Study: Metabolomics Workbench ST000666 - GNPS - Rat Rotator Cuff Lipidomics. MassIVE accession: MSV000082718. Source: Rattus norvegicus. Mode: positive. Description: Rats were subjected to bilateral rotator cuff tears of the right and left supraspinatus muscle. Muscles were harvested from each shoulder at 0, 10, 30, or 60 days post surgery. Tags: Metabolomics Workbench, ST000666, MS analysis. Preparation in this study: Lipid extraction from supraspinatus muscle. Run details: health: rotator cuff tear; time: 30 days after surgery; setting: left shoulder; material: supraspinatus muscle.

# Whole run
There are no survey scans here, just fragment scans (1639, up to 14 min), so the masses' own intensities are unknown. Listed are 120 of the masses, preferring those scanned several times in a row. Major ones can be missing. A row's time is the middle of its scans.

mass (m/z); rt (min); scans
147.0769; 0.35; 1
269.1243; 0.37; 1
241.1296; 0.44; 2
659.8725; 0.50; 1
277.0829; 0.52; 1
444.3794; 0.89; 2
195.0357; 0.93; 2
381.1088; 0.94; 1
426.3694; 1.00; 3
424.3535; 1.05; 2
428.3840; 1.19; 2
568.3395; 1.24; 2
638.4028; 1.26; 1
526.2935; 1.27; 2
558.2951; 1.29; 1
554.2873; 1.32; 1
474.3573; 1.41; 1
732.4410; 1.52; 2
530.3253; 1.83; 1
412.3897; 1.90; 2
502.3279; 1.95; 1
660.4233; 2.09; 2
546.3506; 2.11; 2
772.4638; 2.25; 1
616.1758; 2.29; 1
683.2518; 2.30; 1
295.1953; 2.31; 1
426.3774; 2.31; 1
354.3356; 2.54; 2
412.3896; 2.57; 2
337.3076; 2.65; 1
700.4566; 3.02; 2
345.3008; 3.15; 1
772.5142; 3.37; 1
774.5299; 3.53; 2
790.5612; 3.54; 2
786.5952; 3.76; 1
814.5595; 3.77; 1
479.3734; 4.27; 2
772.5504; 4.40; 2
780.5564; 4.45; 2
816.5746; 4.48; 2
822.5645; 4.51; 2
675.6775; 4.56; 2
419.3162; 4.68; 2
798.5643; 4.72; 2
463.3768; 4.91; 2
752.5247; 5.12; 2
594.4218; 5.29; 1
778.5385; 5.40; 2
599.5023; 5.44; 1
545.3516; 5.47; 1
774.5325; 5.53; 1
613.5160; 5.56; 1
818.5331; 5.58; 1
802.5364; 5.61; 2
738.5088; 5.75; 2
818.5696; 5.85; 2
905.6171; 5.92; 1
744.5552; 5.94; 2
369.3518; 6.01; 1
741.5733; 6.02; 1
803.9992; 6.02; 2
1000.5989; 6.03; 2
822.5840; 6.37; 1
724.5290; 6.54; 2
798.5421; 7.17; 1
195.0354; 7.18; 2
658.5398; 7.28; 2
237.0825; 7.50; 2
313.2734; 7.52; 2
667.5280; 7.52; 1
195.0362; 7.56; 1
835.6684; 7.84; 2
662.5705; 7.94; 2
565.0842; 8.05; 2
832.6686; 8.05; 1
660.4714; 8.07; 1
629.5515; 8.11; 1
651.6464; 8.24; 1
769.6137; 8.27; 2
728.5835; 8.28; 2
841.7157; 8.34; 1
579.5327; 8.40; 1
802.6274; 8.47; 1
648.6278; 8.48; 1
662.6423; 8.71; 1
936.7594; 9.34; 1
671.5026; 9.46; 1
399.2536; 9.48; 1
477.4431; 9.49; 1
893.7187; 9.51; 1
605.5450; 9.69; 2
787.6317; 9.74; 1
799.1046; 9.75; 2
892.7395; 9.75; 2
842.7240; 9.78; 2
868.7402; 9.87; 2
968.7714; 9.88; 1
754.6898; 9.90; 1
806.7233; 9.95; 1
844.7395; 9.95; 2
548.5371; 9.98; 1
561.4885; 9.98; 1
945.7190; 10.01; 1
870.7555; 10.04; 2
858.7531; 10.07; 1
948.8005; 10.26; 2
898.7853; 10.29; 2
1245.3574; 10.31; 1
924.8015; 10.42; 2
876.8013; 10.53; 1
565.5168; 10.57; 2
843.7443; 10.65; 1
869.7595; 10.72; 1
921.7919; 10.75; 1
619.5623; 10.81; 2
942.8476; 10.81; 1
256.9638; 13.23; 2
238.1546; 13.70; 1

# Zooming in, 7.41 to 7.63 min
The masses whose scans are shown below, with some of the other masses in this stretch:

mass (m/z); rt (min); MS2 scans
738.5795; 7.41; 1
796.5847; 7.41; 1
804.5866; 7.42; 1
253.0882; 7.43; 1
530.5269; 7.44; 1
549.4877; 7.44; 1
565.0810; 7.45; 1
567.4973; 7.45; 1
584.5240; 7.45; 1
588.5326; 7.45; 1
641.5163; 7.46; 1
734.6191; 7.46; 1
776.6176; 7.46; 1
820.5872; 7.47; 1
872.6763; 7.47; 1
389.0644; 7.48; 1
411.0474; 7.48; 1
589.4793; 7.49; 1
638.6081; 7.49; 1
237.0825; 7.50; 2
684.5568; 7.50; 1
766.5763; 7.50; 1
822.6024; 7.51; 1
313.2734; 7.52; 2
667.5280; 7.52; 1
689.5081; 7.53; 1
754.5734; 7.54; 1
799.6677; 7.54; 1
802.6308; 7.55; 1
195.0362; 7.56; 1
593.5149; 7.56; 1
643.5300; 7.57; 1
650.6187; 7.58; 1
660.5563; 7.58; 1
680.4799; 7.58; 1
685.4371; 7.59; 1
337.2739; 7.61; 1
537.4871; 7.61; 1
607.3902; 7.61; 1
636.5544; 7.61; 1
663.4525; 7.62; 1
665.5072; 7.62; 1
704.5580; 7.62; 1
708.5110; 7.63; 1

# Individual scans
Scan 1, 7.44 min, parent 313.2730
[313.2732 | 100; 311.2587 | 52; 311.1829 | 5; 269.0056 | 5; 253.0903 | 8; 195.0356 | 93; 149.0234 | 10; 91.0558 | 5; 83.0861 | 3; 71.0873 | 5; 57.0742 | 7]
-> Ion formula probably C19H37O3+. Possibly formed in the source.

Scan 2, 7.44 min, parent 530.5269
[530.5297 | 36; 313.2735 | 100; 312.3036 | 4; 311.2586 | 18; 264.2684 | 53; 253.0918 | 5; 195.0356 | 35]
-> Ion formula probably C36H68NO+. This scan alone may not settle the call. Much of the strong signal is not assigned to this ion.

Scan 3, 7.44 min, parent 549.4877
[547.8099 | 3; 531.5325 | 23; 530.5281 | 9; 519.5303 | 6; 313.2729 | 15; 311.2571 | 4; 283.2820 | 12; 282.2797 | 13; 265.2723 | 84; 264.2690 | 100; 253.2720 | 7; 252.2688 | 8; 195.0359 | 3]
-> The ion is C35H65O4+. Another ion of the same compound would help confirm this.

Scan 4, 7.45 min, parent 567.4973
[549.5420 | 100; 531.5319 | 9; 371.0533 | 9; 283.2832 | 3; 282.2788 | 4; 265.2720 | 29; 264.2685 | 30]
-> The ion is C35H67O5+. Much of the strong signal is not assigned to this ion.

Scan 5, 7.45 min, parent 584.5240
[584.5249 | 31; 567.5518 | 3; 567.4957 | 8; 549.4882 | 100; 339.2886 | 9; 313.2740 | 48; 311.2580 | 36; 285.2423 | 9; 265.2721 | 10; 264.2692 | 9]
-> DG 16:0_16:1, C35H66O5, [M+NH4]+; diacylglycerol by its class-specific fragments. Chain lengths come from the fragments; sn-positions and double-bond positions are open.
Annotated peaks: 264.2692: C18H34N+; 285.2423: C17H33O3+; 311.2580: C19H35O3+; 313.2740: C19H37O3+; 339.2886: C21H39O3+; 549.4882: C35H65O4+ (H2O + NH3 lost); 567.4957: C35H67O5+ (NH3 lost); 584.5249: C35H70NO5+ precursor

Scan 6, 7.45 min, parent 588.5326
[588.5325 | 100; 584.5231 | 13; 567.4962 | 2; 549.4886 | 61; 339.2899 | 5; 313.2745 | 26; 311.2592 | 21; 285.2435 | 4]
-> Candidate ion formulas, none certain: C38H70NO3+, score 0.42.

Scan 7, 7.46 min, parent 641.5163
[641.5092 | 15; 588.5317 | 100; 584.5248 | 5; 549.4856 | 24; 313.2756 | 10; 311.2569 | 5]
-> Ion formula probably C41H69O5+. This scan alone may not settle the call. Much of the strong signal is not assigned to this ion.

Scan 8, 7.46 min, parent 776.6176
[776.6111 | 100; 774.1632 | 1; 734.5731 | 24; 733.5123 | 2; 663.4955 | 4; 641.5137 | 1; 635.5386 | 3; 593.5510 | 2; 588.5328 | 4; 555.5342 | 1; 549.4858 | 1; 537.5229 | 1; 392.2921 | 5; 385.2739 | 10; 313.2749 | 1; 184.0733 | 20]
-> PC 35:0, C43H86NO8P, [M+H]+; phosphatidylcholine by its class-specific fragments.
Annotated peaks: 385.2739: C25H37O3+; 392.2921: C20H43NO4P+; 537.5229: C35H69O3+; 549.4858: C35H65O4+; 593.5510: C38H73O4+ (C5H14NO4P lost); 635.5386: C36H76O6P+ (C7H11NO2 lost); 641.5137: C34H74O8P+ (C9H13N lost); 663.4955: C36H72O8P+ (C7H15N lost); 734.5731: C40H81NO8P+ (C3H6 lost); 776.6111: C43H87NO8P+ precursor

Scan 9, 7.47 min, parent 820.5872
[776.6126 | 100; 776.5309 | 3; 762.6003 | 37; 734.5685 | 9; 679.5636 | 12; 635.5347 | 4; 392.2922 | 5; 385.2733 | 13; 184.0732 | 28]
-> Ion formula probably C47H83NO8P+.

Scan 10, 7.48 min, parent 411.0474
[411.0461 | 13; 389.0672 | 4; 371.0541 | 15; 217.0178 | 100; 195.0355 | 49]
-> Candidate ion formulas, none certain: C16H15N2O9S+, score 0.12.

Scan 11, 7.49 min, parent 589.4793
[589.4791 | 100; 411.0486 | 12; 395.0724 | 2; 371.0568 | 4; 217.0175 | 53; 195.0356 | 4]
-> Appears at about the same time as scan 5, and the two masses fit one molecule, C35H66O5, as [M+NH4]+ there and [M+Na]+ here. So this ion is probably C35H66NaO5+.

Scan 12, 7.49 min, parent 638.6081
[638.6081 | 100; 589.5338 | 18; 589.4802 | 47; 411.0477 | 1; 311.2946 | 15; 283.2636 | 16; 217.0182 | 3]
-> Ion formula probably C40H80NO4+. This scan alone may not settle the call.

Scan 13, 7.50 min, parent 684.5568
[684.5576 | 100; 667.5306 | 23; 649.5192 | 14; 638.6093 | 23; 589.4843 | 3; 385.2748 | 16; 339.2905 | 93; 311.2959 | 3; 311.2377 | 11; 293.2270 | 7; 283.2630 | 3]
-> Lipid: DG 18:1_22:6 (C43H70O5, [M+NH4]+).
Annotated peaks: 293.2270: C22H29+; 311.2377: C22H31O+; 339.2905: C21H39O3+; 385.2748: C25H37O3+; 649.5192: C43H69O4+ (H2O + NH3 lost); 667.5306: C43H71O5+ (NH3 lost); 684.5576: C43H74NO5+ precursor

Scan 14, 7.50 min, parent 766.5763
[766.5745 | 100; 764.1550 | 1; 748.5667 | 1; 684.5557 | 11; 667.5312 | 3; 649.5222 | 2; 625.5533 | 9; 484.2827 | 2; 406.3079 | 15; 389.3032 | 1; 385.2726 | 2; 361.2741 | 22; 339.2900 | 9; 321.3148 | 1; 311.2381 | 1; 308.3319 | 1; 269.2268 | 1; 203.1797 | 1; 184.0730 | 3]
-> The ion is C44H81NO7P+. Estimated probability 0.98. Class: Glycerophospholipids.
Annotated peaks: 308.3319: C21H42N+; 339.2900: C21H39O3+; 361.2741: C23H37O3+; 389.3032: C25H41O3+; 406.3079: C21H45NO4P+; 484.2827: C25H43NO6P+; 625.5533: C42H73O3+ (C2H8NO4P lost); 649.5222: C43H69O4+; 748.5667: C44H79NO6P+ (H2O lost); 766.5745: C44H81NO7P+ precursor

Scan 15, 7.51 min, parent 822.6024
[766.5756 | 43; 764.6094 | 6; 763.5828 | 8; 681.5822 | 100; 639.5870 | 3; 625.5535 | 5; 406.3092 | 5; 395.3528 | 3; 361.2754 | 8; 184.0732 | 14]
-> The ion is C47H85NO8P+. Estimated probability 0.92. Class: Glycerophospholipids.
Annotated peaks: 361.2754: C23H37O3+; 625.5535: C42H73O3+ (C5H12NO5P lost); 681.5822: C45H77O4+ (C2H8NO4P lost); 766.5756: C44H81NO7P+ (C3H4O lost)

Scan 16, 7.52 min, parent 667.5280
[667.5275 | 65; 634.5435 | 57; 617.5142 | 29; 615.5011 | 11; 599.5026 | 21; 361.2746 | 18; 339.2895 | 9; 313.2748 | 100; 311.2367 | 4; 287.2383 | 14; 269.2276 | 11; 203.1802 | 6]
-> Appears at about the same time as scan 13, and together they fit one molecule, C43H70O5, as [M+NH4]+ there and [M+H]+ here. That would make the ion C43H71O5+.
Annotated peaks: 203.1802: C15H23+; 269.2276: C20H29+; 287.2383: C20H31O+; 313.2748: C19H37O3+; 339.2895: C21H39O3+; 361.2746: C23H37O3+; 599.5026: C39H67O4+ (C4H4O lost); 615.5011: C39H67O5+ (C4H4 lost); 617.5142: C39H69O5+ (C4H2 lost); 667.5275: C43H71O5+ precursor

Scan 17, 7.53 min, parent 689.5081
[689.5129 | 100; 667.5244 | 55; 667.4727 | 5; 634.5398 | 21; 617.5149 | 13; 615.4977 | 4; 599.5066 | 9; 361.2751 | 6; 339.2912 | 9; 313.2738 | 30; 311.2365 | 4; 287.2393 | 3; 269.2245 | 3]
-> Ion formula probably C43H70NaO5+. Another ion of the same compound would help confirm this.

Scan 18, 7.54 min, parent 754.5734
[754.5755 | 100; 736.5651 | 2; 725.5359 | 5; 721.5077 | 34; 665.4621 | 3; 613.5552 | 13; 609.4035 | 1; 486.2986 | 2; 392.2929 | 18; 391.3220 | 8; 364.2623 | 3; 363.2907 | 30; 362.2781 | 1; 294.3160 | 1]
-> The ion is C43H81NO7P+. Estimated probability 0.98. Class: Glycerophospholipids.
Annotated peaks: 363.2907: C23H39O3+; 391.3220: C25H43O3+; 486.2986: C25H45NO6P+; 613.5552: C41H73O3+ (C2H8NO4P lost); 725.5359: C41H76NO7P+•; 736.5651: C43H79NO6P+ (H2O lost); 754.5755: C43H81NO7P+ precursor

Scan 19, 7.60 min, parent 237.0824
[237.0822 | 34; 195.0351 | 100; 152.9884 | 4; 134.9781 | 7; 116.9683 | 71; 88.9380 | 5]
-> Reads as inorganic or metal-containing ion. Estimated probability 0.93.

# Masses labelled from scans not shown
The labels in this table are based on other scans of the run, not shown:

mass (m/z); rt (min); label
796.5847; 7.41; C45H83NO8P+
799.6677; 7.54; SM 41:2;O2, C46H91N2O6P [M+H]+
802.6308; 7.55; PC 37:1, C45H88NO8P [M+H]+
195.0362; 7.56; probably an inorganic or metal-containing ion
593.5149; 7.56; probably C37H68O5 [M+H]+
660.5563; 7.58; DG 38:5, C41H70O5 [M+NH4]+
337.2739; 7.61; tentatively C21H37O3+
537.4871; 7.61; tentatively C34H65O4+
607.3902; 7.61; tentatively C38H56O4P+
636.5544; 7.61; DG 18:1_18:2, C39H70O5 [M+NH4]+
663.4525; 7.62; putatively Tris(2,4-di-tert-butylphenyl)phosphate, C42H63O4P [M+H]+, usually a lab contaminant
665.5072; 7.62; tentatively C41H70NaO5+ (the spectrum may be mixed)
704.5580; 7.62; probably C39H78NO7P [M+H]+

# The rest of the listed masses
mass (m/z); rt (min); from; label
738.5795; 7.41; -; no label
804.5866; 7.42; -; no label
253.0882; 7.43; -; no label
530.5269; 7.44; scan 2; tentatively C36H68NO+ (the spectrum may be mixed)
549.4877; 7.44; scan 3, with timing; probably [M+H-H2O]+ of the molecule that gives 584.5240 (DG 16:0_16:1)
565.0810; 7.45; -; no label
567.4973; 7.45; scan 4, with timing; probably [M+H]+ of the molecule that gives 584.5240 (DG 16:0_16:1)
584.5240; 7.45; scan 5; DG 16:0_16:1, C35H66O5 [M+NH4]+
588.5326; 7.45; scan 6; no label
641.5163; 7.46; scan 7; tentatively C41H69O5+ (the spectrum may be mixed)
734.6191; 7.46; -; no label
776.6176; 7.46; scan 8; PC 35:0, C43H86NO8P [M+H]+
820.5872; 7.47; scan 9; tentatively C47H83NO8P+
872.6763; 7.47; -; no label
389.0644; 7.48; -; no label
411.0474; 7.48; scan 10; no label
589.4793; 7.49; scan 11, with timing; probably [M+Na]+ of the molecule that gives 584.5240 (DG 16:0_16:1)
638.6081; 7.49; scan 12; tentatively C40H80NO4+
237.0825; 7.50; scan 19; probably an inorganic or metal-containing ion
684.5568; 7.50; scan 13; DG 18:1_22:6, C43H70O5 [M+NH4]+
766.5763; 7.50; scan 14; C44H81NO7P+
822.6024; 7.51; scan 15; C47H85NO8P+
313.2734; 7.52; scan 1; tentatively C19H37O3+
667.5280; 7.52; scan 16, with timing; probably [M+H]+ of the molecule that gives 684.5568 (DG 18:1_22:6)
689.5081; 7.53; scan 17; tentatively C43H70NaO5+
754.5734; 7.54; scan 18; C43H81NO7P+
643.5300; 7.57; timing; probably [M+H]+ of the molecule that gives 660.5563 (DG 38:5)
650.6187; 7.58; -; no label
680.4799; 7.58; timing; probably [M+NH4]+ of the molecule that gives 663.4525 (putatively Tris(2,4-di-tert-butylphenyl)phosphate), usually a lab contaminant
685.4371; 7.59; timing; probably [M+Na]+ of the molecule that gives 663.4525 (putatively Tris(2,4-di-tert-butylphenyl)phosphate), usually a lab contaminant
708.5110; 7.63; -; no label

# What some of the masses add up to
- At 7.45 min, 4 masses probably come from one molecule, DG 16:0_16:1 (C35H66O5): 584.5240 [M+NH4]+, 567.4973 [M+H]+, 589.4793 [M+Na]+ and 549.4877 [M+H-H2O]+.
- At 7.50 min, 2 masses probably come from one molecule, DG 18:1_22:6 (C43H70O5): 684.5568 [M+NH4]+ and 667.5280 [M+H]+.
- At 7.58 min, 2 masses probably come from one molecule, DG 38:5 (C41H70O5): 660.5563 [M+NH4]+ and 643.5300 [M+H]+.
- At 7.62 min, 3 masses probably come from one molecule, putatively Tris(2,4-di-tert-butylphenyl)phosphate (C42H63O4P), usually a lab contaminant: 663.4525 [M+H]+, 685.4371 [M+Na]+ and 680.4799 [M+NH4]+.